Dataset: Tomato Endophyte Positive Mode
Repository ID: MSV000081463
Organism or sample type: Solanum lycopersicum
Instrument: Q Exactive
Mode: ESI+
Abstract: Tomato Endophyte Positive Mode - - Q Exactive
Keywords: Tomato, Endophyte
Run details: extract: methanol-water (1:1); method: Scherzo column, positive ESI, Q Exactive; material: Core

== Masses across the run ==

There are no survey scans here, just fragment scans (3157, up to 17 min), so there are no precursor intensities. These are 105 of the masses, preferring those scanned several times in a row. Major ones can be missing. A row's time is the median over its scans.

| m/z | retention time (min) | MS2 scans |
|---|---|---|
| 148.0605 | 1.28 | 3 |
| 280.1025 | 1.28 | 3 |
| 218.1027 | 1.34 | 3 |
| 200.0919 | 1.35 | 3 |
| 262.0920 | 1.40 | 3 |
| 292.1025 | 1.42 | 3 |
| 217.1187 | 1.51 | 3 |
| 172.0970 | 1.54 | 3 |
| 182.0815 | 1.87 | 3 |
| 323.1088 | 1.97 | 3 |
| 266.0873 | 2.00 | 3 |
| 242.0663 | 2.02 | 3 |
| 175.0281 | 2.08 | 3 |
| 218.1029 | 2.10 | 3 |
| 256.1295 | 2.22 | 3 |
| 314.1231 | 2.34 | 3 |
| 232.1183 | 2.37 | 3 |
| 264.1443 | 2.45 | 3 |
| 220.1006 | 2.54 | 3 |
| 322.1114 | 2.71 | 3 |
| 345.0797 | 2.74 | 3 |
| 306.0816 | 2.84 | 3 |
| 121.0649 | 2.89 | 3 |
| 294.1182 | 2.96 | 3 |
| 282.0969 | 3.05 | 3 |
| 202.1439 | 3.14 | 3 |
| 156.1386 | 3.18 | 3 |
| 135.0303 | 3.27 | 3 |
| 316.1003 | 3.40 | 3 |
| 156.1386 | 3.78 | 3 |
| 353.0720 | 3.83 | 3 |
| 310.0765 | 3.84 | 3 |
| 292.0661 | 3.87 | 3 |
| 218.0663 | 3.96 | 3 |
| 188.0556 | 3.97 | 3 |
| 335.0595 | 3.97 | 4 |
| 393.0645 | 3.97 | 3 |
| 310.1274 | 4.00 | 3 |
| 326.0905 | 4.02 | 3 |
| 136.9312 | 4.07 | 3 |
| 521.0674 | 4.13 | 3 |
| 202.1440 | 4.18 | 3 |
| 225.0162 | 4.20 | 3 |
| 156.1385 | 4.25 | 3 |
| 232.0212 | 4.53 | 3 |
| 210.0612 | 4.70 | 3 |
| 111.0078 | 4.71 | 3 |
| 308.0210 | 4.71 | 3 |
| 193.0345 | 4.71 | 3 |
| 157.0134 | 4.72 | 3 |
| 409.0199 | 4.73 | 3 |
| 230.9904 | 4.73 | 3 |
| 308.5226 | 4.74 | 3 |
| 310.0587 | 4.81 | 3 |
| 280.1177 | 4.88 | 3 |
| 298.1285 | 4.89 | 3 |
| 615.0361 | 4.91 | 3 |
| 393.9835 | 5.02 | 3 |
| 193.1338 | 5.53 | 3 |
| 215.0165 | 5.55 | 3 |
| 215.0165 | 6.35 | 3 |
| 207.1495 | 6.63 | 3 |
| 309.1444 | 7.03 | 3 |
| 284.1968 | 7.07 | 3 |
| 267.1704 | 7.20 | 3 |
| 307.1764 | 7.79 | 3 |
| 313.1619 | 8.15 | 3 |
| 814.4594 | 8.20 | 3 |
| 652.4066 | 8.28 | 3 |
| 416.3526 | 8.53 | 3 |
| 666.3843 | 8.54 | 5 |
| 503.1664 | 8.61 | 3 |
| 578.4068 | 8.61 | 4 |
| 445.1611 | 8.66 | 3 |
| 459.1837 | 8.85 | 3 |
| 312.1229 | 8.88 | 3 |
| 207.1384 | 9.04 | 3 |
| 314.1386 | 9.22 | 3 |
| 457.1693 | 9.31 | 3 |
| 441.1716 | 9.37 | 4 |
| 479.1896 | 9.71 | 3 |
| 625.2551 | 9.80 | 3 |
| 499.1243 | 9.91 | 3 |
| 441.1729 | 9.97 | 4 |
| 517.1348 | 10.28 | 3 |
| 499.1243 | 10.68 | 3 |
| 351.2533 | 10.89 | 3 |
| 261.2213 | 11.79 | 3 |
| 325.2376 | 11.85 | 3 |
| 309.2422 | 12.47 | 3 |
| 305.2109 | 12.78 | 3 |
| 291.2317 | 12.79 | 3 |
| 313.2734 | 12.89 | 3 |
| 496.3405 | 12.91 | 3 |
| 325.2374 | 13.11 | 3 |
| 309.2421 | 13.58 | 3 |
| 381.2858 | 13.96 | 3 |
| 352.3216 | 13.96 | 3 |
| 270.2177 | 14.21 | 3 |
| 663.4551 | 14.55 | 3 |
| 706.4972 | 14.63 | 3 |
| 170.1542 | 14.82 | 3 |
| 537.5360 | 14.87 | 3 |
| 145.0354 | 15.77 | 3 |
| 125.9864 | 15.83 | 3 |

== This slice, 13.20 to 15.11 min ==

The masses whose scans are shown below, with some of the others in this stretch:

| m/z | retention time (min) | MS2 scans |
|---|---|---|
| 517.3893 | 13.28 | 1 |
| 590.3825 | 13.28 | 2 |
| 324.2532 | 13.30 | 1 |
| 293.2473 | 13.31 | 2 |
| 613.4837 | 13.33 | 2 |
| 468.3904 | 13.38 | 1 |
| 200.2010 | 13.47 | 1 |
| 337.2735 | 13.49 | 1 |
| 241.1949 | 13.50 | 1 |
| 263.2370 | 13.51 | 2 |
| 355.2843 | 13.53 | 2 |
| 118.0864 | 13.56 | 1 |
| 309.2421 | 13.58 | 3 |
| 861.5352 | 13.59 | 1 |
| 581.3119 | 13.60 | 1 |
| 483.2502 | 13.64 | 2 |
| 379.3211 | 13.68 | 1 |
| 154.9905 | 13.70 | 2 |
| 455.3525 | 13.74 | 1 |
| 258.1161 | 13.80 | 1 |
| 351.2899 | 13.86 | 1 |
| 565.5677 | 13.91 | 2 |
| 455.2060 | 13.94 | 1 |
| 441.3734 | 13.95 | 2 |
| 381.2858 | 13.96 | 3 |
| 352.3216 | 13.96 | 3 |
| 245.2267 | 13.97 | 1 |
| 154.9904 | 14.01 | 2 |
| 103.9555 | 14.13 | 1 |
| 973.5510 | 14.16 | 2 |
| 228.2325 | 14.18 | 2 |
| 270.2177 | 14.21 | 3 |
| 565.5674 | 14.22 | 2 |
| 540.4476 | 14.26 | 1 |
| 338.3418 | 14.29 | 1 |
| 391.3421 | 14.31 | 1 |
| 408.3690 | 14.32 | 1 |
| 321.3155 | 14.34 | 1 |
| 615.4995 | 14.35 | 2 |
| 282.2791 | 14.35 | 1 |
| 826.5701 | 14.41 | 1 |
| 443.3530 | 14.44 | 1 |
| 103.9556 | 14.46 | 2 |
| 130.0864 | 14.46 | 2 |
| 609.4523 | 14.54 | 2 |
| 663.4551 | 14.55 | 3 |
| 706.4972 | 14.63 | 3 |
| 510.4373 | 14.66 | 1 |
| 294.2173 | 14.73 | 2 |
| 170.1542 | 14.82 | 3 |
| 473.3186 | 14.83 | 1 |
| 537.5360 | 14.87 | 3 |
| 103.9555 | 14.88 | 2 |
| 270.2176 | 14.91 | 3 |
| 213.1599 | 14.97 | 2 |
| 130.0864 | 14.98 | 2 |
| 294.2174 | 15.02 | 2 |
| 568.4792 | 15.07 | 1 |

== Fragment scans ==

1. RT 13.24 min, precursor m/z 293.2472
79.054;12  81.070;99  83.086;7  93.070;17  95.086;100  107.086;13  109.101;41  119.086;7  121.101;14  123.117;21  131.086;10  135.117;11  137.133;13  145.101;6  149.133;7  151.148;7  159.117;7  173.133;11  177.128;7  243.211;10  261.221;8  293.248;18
Ion C19H33O2+, likely [M+H]+ of C19H32O2; structure open.
Peak assignments: 293.248: precursor | 261.221: C18H29O+ (CH4O lost) | 243.211: C18H27+ | 177.128: C12H17O+ | 159.117: C12H15+ | 151.148: C11H19+ | 149.133: C11H17+ | 145.101: C11H13+ | 137.133: C10H17+ | 135.117: C10H15+ | 131.086: C10H11+ | 123.117: C9H15+ | 121.101: C9H13+ | 119.086: C9H11+ | 109.101: C8H13+ | 107.086: C8H11+ | 95.086: C7H11+ | 93.070: C7H9+ | 83.086: C6H11+ | 81.070: C6H9+ | 79.054: C6H7+

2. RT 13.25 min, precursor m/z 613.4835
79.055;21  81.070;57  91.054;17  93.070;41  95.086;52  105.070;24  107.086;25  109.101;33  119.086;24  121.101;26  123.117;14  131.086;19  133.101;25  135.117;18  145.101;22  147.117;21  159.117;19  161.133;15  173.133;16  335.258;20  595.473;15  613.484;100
Ion C39H65O5+, likely [M+H]+ of C39H64O5; structure open.
Peak assignments: 613.484: precursor | 595.473: C39H63O4+ (H2O lost) | 335.258: C21H35O3+ | 173.133: C13H17+ | 161.133: C12H17+ | 159.117: C12H15+ | 147.117: C11H15+ | 145.101: C11H13+ | 135.117: C10H15+ | 133.101: C10H13+ | 131.086: C10H11+ | 123.117: C9H15+ | 121.101: C9H13+ | 119.086: C9H11+ | 109.101: C8H13+ | 107.086: C8H11+ | 105.070: C8H9+ | 95.086: C7H11+ | 93.070: C7H9+ | 91.054: C7H7+ | 81.070: C6H9+ | 79.055: C6H7+

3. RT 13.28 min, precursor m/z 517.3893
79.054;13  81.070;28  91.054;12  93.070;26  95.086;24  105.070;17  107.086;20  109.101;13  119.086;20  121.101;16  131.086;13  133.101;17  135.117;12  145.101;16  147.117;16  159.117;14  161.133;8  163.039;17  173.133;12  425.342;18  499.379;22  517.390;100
Ion formula C32H53O5+; adduct and structure open.
Peak assignments: 517.390: precursor | 499.379: C32H51O4+ (H2O lost) | 425.342: C29H45O2+ (C3H8O3 lost) | 173.133: C13H17+ | 163.039: C9H7O3+ | 161.133: C12H17+ | 159.117: C12H15+ | 147.117: C11H15+ | 145.101: C11H13+ | 135.117: C10H15+ | 133.101: C10H13+ | 131.086: C10H11+ | 121.101: C9H13+ | 119.086: C9H11+ | 109.101: C8H13+ | 107.086: C8H11+ | 105.070: C8H9+ | 95.086: C7H11+ | 93.070: C7H9+ | 91.054: C7H7+ | 81.070: C6H9+ | 79.054: C6H7+

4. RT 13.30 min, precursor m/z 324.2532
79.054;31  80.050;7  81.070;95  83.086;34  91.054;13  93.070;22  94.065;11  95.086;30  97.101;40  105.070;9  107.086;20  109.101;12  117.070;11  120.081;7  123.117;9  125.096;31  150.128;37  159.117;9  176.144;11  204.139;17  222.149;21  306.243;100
Ion C19H34NO3+, likely [M+H]+ of C19H33NO3; structure open.
Peak assignments: 306.243: C19H32NO2+ (H2O lost) | 222.149: C13H20NO2+ | 176.144: C12H18N+ | 159.117: C12H15+ | 150.128: C10H16N+ | 125.096: C8H13O+ | 123.117: C9H15+ | 120.081: C8H10N+ | 117.070: C9H9+ | 109.101: C8H13+ | 107.086: C8H11+ | 105.070: C8H9+ | 97.101: C7H13+ | 95.086: C7H11+ | 94.065: C6H8N+ | 93.070: C7H9+ | 91.054: C7H7+ | 83.086: C6H11+ | 81.070: C6H9+ | 80.050: C5H6N+ | 79.054: C6H7+

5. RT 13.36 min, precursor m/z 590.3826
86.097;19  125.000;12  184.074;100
Lipid PC 22:2 (C30H56NO8P, [M+H]+); chains and positions are not fixed.
Peak assignments: 184.074: C5H15NO4P+ | 125.000: C2H6O4P+ | 86.097: C5H12N+

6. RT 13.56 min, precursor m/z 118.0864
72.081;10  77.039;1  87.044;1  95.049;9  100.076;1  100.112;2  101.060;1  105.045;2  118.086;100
Ion formula C5H12NO2+; adduct and structure open.

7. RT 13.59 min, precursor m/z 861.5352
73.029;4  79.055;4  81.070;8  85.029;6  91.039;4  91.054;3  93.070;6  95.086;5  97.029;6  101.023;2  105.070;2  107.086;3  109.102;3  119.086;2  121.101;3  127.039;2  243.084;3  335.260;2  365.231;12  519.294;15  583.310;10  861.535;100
Ion C46H78NaO13+, likely [M+Na]+ of C46H78O13; structure open.
Peak assignments: 861.535: precursor | 519.294: C27H44NaO8+ | 365.231: C19H34NaO5+ | 243.084: C9H16NaO6+ | 127.039: C6H7O3+ | 121.101: C9H13+ | 119.086: C9H11+ | 109.102: C8H13+ | 107.086: C8H11+ | 105.070: C8H9+ | 101.023: C4H5O3+ | 97.029: C5H5O2+ | 95.086: C7H11+ | 93.070: C7H9+ | 91.054: C7H7+ | 91.039: C3H7O3+ | 85.029: C4H5O2+ | 81.070: C6H9+ | 79.055: C6H7+ | 73.029: C3H5O2+

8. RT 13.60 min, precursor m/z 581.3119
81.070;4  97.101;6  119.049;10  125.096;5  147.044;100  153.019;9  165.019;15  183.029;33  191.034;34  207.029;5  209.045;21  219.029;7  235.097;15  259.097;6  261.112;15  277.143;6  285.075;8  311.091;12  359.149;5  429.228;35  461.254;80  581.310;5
Tentative composition C34H45O8+.
Peak assignments: 581.310: precursor | 461.254: C26H37O7+ | 429.228: C25H33O6+ | 359.149: C20H23O6+ | 311.091: C18H15O5+ | 277.143: C16H21O4+ | 261.112: C15H17O4+ | 259.097: C15H15O4+ | 235.097: C13H15O4+ | 219.029: C11H7O5+ | 209.045: C10H9O5+ | 207.029: C10H7O5+ | 191.034: C10H7O4+ | 183.029: C8H7O5+ | 165.019: C8H5O4+ | 153.019: C7H5O4+ | 147.044: C9H7O2+ | 125.096: C8H13O+ | 119.049: C8H7O+ | 97.101: C7H13+ | 81.070: C6H9+

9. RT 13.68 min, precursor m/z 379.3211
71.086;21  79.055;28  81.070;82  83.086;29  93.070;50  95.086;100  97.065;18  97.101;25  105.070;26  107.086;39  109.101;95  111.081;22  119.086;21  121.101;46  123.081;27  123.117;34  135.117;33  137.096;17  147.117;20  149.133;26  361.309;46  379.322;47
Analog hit: FA 20:2 | [M+H]+ | delta +70.0419 | +C4H6O. Likely C24H42O3, observed as [M+H]+. The link is tentative.
Peak assignments: 379.322: precursor | 361.309: C24H41O2+ (H2O lost) | 149.133: C11H17+ | 147.117: C11H15+ | 137.096: C9H13O+ | 135.117: C10H15+ | 123.117: C9H15+ | 123.081: C8H11O+ | 121.101: C9H13+ | 119.086: C9H11+ | 111.081: C7H11O+ | 109.101: C8H13+ | 107.086: C8H11+ | 105.070: C8H9+ | 97.101: C7H13+ | 97.065: C6H9O+ | 95.086: C7H11+ | 93.070: C7H9+ | 83.086: C6H11+ | 81.070: C6H9+ | 79.055: C6H7+

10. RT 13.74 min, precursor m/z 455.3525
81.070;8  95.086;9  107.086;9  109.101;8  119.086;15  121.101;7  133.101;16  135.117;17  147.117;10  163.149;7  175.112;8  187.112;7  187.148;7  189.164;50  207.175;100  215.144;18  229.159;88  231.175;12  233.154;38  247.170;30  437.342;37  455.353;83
Ion formula C30H47O3+; adduct and structure open.
Peak assignments: 455.353: precursor | 437.342: C30H45O2+ (H2O lost) | 247.170: C16H23O2+ | 233.154: C15H21O2+ | 231.175: C16H23O+ | 229.159: C16H21O+ | 215.144: C15H19O+ | 207.175: C14H23O+ | 189.164: C14H21+ | 187.148: C14H19+ | 187.112: C13H15O+ | 175.112: C12H15O+ | 163.149: C12H19+ | 147.117: C11H15+ | 135.117: C10H15+ | 133.101: C10H13+ | 121.101: C9H13+ | 119.086: C9H11+ | 109.101: C8H13+ | 107.086: C8H11+ | 95.086: C7H11+ | 81.070: C6H9+

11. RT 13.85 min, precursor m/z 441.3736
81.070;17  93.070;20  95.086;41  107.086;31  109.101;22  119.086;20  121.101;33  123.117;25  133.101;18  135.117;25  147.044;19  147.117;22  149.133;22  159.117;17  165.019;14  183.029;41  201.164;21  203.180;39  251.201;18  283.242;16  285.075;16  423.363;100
Ion formula C30H49O2+; adduct and structure open.
Peak assignments: 423.363: C30H47O+ (H2O lost) | 283.242: C21H31+ | 251.201: C16H27O2+ | 203.180: C15H23+ | 201.164: C15H21+ | 159.117: C12H15+ | 149.133: C11H17+ | 147.117: C11H15+ | 147.044: C9H7O2+ | 135.117: C10H15+ | 133.101: C10H13+ | 123.117: C9H15+ | 121.101: C9H13+ | 119.086: C9H11+ | 109.101: C8H13+ | 107.086: C8H11+ | 95.086: C7H11+ | 93.070: C7H9+ | 81.070: C6H9+

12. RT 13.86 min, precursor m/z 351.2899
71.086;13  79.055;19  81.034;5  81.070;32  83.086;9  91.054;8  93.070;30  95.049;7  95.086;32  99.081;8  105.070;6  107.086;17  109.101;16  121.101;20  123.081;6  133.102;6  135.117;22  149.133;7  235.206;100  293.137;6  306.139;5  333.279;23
Level 3: related to FA 18:3;O, with +C4H8 (+56.0626 Da). Ion C22H39O3+, neutral C22H38O3. Reads as C4H8 more (longer chain). Treat the relationship as a lead only.
Peak assignments: 333.279: C22H37O2+ (H2O lost) | 235.206: C16H27O+ | 149.133: C11H17+ | 135.117: C10H15+ | 133.102: C10H13+ | 121.101: C9H13+ | 109.101: C8H13+ | 107.086: C8H11+ | 105.070: C8H9+ | 99.081: C6H11O+ | 95.086: C7H11+ | 95.049: C6H7O+ | 93.070: C7H9+ | 91.054: C7H7+ | 83.086: C6H11+ | 81.070: C6H9+ | 79.055: C6H7+ | 71.086: C5H11+

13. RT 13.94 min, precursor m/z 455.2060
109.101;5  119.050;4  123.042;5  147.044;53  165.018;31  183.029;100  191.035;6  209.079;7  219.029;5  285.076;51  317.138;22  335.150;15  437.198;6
Level 4: C26H31O7+.
Peak assignments: 437.198: C26H29O6+ (H2O lost) | 335.150: C18H23O6+ | 317.138: C18H21O5+ | 285.076: C16H13O5+ | 219.029: C11H7O5+ | 191.035: C10H7O4+ | 183.029: C8H7O5+ | 165.018: C8H5O4+ | 147.044: C9H7O2+ | 119.050: C8H7O+ | 109.101: C8H13+

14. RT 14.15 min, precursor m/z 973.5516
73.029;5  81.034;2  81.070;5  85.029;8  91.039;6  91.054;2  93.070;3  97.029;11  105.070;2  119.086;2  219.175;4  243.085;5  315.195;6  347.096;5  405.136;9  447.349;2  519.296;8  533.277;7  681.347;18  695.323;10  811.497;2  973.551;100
Precursor loses C6H10O5 to 811.497. Small ions: 119.086 C9H11+, 105.070 C8H9+, 97.029 C5H5O2+, 93.070 C7H9+, 91.054 C7H7+, 91.039 C3H7O3+, 85.029 C4H5O2+, 81.070 C6H9+, 81.034 C5H5O+, 73.029 C3H5O2+. No formula scored well. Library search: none.

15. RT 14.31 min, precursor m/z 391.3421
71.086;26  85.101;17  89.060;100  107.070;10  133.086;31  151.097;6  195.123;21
Ion formula C22H47O5+; adduct and structure open. Class: Organooxygen compounds.
Peak assignments: 195.123: C8H19O5+ | 151.097: C6H15O4+ | 107.070: C4H11O3+ | 85.101: C6H13+ | 71.086: C5H11+

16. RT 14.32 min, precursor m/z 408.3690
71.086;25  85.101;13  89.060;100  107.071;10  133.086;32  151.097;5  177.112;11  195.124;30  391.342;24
Tentatively 2-[2-[2-(2-tetradecoxyethoxy)ethoxy]ethoxy]ethanol, CCCCCCCCCCCCCCOCCOCCOCCOCCO or a related isomer (C22H46O5, [M+NH4]+).
Peak assignments: 391.342: C22H47O5+ (NH3 lost) | 195.124: C8H19O5+ | 151.097: C6H15O4+ | 107.071: C4H11O3+ | 85.101: C6H13+ | 71.086: C5H11+

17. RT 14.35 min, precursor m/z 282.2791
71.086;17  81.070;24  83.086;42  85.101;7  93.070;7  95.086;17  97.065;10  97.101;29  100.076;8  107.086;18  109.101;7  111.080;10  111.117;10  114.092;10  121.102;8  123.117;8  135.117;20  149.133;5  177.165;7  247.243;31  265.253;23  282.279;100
Ion formula C18H36NO+; adduct and structure open. May be an in-source fragment.
Peak assignments: 282.279: precursor | 265.253: C18H33O+ (NH3 lost) | 247.243: C18H31+ (H2O + NH3 lost) | 149.133: C11H17+ | 135.117: C10H15+ | 123.117: C9H15+ | 121.102: C9H13+ | 114.092: C6H12NO+ | 111.117: C8H15+ | 111.080: C7H11O+ | 109.101: C8H13+ | 107.086: C8H11+ | 100.076: C5H10NO+ | 97.101: C7H13+ | 97.065: C6H9O+ | 95.086: C7H11+ | 93.070: C7H9+ | 85.101: C6H13+ | 83.086: C6H11+ | 81.070: C6H9+ | 71.086: C5H11+

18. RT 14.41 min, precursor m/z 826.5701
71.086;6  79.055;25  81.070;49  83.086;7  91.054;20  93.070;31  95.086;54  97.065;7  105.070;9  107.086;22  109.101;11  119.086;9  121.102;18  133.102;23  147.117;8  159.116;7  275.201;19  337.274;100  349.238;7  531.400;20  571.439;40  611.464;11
Small ions: 147.117 C11H15+, 133.102 C10H13+, 121.102 C9H13+, 119.086 C9H11+, 109.101 C8H13+, 107.086 C8H11+, 105.070 C8H9+, 97.065 C6H9O+, 95.086 C7H11+, 93.070 C7H9+, 91.054 C7H7+, 83.086 C6H11+, 81.070 C6H9+, 79.055 C6H7+, 71.086 C5H11+. No formula scored well. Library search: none.

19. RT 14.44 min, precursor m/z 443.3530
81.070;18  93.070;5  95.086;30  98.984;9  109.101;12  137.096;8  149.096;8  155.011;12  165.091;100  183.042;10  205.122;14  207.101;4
Ion formula C29H47O3+; adduct and structure open.
Peak assignments: 207.101: C12H15O3+ | 205.122: C13H17O2+ | 165.091: C10H13O2+ | 149.096: C10H13O+ | 137.096: C9H13O+ | 109.101: C8H13+ | 95.086: C7H11+ | 93.070: C7H9+ | 81.070: C6H9+

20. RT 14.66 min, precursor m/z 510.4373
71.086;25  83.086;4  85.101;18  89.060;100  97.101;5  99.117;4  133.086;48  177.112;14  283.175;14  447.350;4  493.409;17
Ion C27H60NO7+, likely [M+NH4]+ of C27H56O7; structure open.
Peak assignments: 493.409: C27H57O7+ (NH3 lost) | 283.175: C12H27O7+ | 99.117: C7H15+ | 97.101: C7H13+ | 85.101: C6H13+ | 83.086: C6H11+ | 71.086: C5H11+
Chance of each structure for C27H56O7 [M+NH4]+: CCCCCCCCCCCCCCCOCCOCCOCCOCCOCCOCCO (50%) | not listed (50%)

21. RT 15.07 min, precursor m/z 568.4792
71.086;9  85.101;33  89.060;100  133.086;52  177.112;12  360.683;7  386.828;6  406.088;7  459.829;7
Tentatively CCCCCCCCCCCCCCCCOCCOCCOCCOCCOCCOCCOCCO or a related isomer (C30H62O8, [M+NH4]+).
Peak assignments: 85.101: C6H13+ | 71.086: C5H11+

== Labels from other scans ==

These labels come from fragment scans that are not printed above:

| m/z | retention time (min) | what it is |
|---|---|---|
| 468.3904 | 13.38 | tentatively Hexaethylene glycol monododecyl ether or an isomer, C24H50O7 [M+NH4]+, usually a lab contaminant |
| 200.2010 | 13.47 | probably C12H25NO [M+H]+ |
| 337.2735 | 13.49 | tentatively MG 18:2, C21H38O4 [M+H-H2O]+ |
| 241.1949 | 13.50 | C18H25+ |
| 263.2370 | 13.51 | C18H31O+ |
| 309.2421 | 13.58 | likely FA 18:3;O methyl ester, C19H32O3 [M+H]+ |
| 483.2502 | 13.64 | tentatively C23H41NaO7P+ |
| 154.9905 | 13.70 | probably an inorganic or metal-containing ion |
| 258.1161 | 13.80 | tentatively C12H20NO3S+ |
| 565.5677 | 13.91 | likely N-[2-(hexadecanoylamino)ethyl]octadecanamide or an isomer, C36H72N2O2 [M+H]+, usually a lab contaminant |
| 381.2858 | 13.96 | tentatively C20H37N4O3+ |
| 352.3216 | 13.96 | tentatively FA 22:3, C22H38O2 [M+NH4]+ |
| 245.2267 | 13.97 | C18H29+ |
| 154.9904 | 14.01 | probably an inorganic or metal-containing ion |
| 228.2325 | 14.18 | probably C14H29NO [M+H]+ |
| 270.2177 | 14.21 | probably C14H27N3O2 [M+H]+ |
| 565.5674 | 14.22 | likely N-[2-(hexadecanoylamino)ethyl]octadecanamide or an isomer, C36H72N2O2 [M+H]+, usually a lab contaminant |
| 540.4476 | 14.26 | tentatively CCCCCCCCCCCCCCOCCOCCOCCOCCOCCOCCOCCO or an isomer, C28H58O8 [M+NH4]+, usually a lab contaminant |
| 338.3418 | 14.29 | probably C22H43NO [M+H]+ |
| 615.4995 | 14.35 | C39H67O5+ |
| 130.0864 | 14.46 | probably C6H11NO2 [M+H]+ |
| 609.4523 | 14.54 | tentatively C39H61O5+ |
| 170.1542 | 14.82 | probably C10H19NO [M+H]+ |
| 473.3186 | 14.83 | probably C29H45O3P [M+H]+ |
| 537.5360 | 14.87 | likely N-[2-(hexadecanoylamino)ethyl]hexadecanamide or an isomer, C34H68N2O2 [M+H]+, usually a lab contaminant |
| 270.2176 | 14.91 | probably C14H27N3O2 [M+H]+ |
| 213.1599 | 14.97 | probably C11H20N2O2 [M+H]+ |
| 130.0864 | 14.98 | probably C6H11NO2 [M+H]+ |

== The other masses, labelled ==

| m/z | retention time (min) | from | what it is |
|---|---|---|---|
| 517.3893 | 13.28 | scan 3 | C32H53O5+ |
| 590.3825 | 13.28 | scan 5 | PC 22:2, C30H56NO8P [M+H]+ |
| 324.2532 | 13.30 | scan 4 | probably C19H33NO3 [M+H]+ |
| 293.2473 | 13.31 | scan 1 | probably C19H32O2 [M+H]+ |
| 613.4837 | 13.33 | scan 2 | probably C39H64O5 [M+H]+ |
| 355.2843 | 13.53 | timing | probably [M+H]+ of the molecule that gives 337.2735 (tentatively MG 18:2) |
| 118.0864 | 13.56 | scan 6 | probably C5H12NO2+ |
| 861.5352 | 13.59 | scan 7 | probably C46H78O13 [M+Na]+ |
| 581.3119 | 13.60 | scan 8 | tentatively C34H45O8+ |
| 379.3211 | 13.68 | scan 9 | probably C24H42O3 [M+H]+ |
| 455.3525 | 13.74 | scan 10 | C30H47O3+ |
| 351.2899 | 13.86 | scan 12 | C22H39O3+ |
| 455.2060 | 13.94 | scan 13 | C26H31O7+ |
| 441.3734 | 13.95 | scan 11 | C30H49O2+ |
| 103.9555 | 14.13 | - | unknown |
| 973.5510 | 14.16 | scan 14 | unknown |
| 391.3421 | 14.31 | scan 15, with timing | probably [M+H]+ of the molecule that gives 408.3690 (C22H46O5), usually a lab contaminant |
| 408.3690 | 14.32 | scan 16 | tentatively 2-[2-[2-(2-tetradecoxyethoxy)ethoxy]ethoxy]ethanol or an isomer, C22H46O5 [M+NH4]+, usually a lab contaminant |
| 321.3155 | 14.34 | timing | probably [M+H-NH3]+ of the molecule that gives 338.3418 (C22H43NO) |
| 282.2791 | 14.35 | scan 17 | C18H36NO+ |
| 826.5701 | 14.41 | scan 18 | unknown |
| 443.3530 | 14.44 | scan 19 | C29H47O3+ |
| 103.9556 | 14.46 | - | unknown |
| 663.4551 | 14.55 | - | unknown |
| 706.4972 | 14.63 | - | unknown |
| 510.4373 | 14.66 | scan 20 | probably C27H56O7 [M+NH4]+, in a PEG-type series, so probably a contaminant |
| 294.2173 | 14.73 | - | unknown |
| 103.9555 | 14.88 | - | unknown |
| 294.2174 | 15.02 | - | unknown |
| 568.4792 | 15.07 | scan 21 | tentatively CCCCCCCCCCCCCCCCOCCOCCOCCOCCOCCOCCOCCO or an isomer, C30H62O8 [M+NH4]+, usually a lab contaminant |

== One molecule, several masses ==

- At 13.49 min, 2 masses probably come from one molecule, tentatively MG 18:2 (C21H38O4): 337.2735 [M+H-H2O]+ and 355.2843 [M+H]+.
- At 14.29 min, 2 masses probably come from one molecule, C22H43NO: 338.3418 [M+H]+ and 321.3155 [M+H-NH3]+.
- At 14.32 min, 2 masses probably come from one molecule, tentatively 2-[2-[2-(2-tetradecoxyethoxy)ethoxy]ethoxy]ethanol or an isomer (C22H46O5), usually a lab contaminant: 408.3690 [M+NH4]+ and 391.3421 [M+H]+.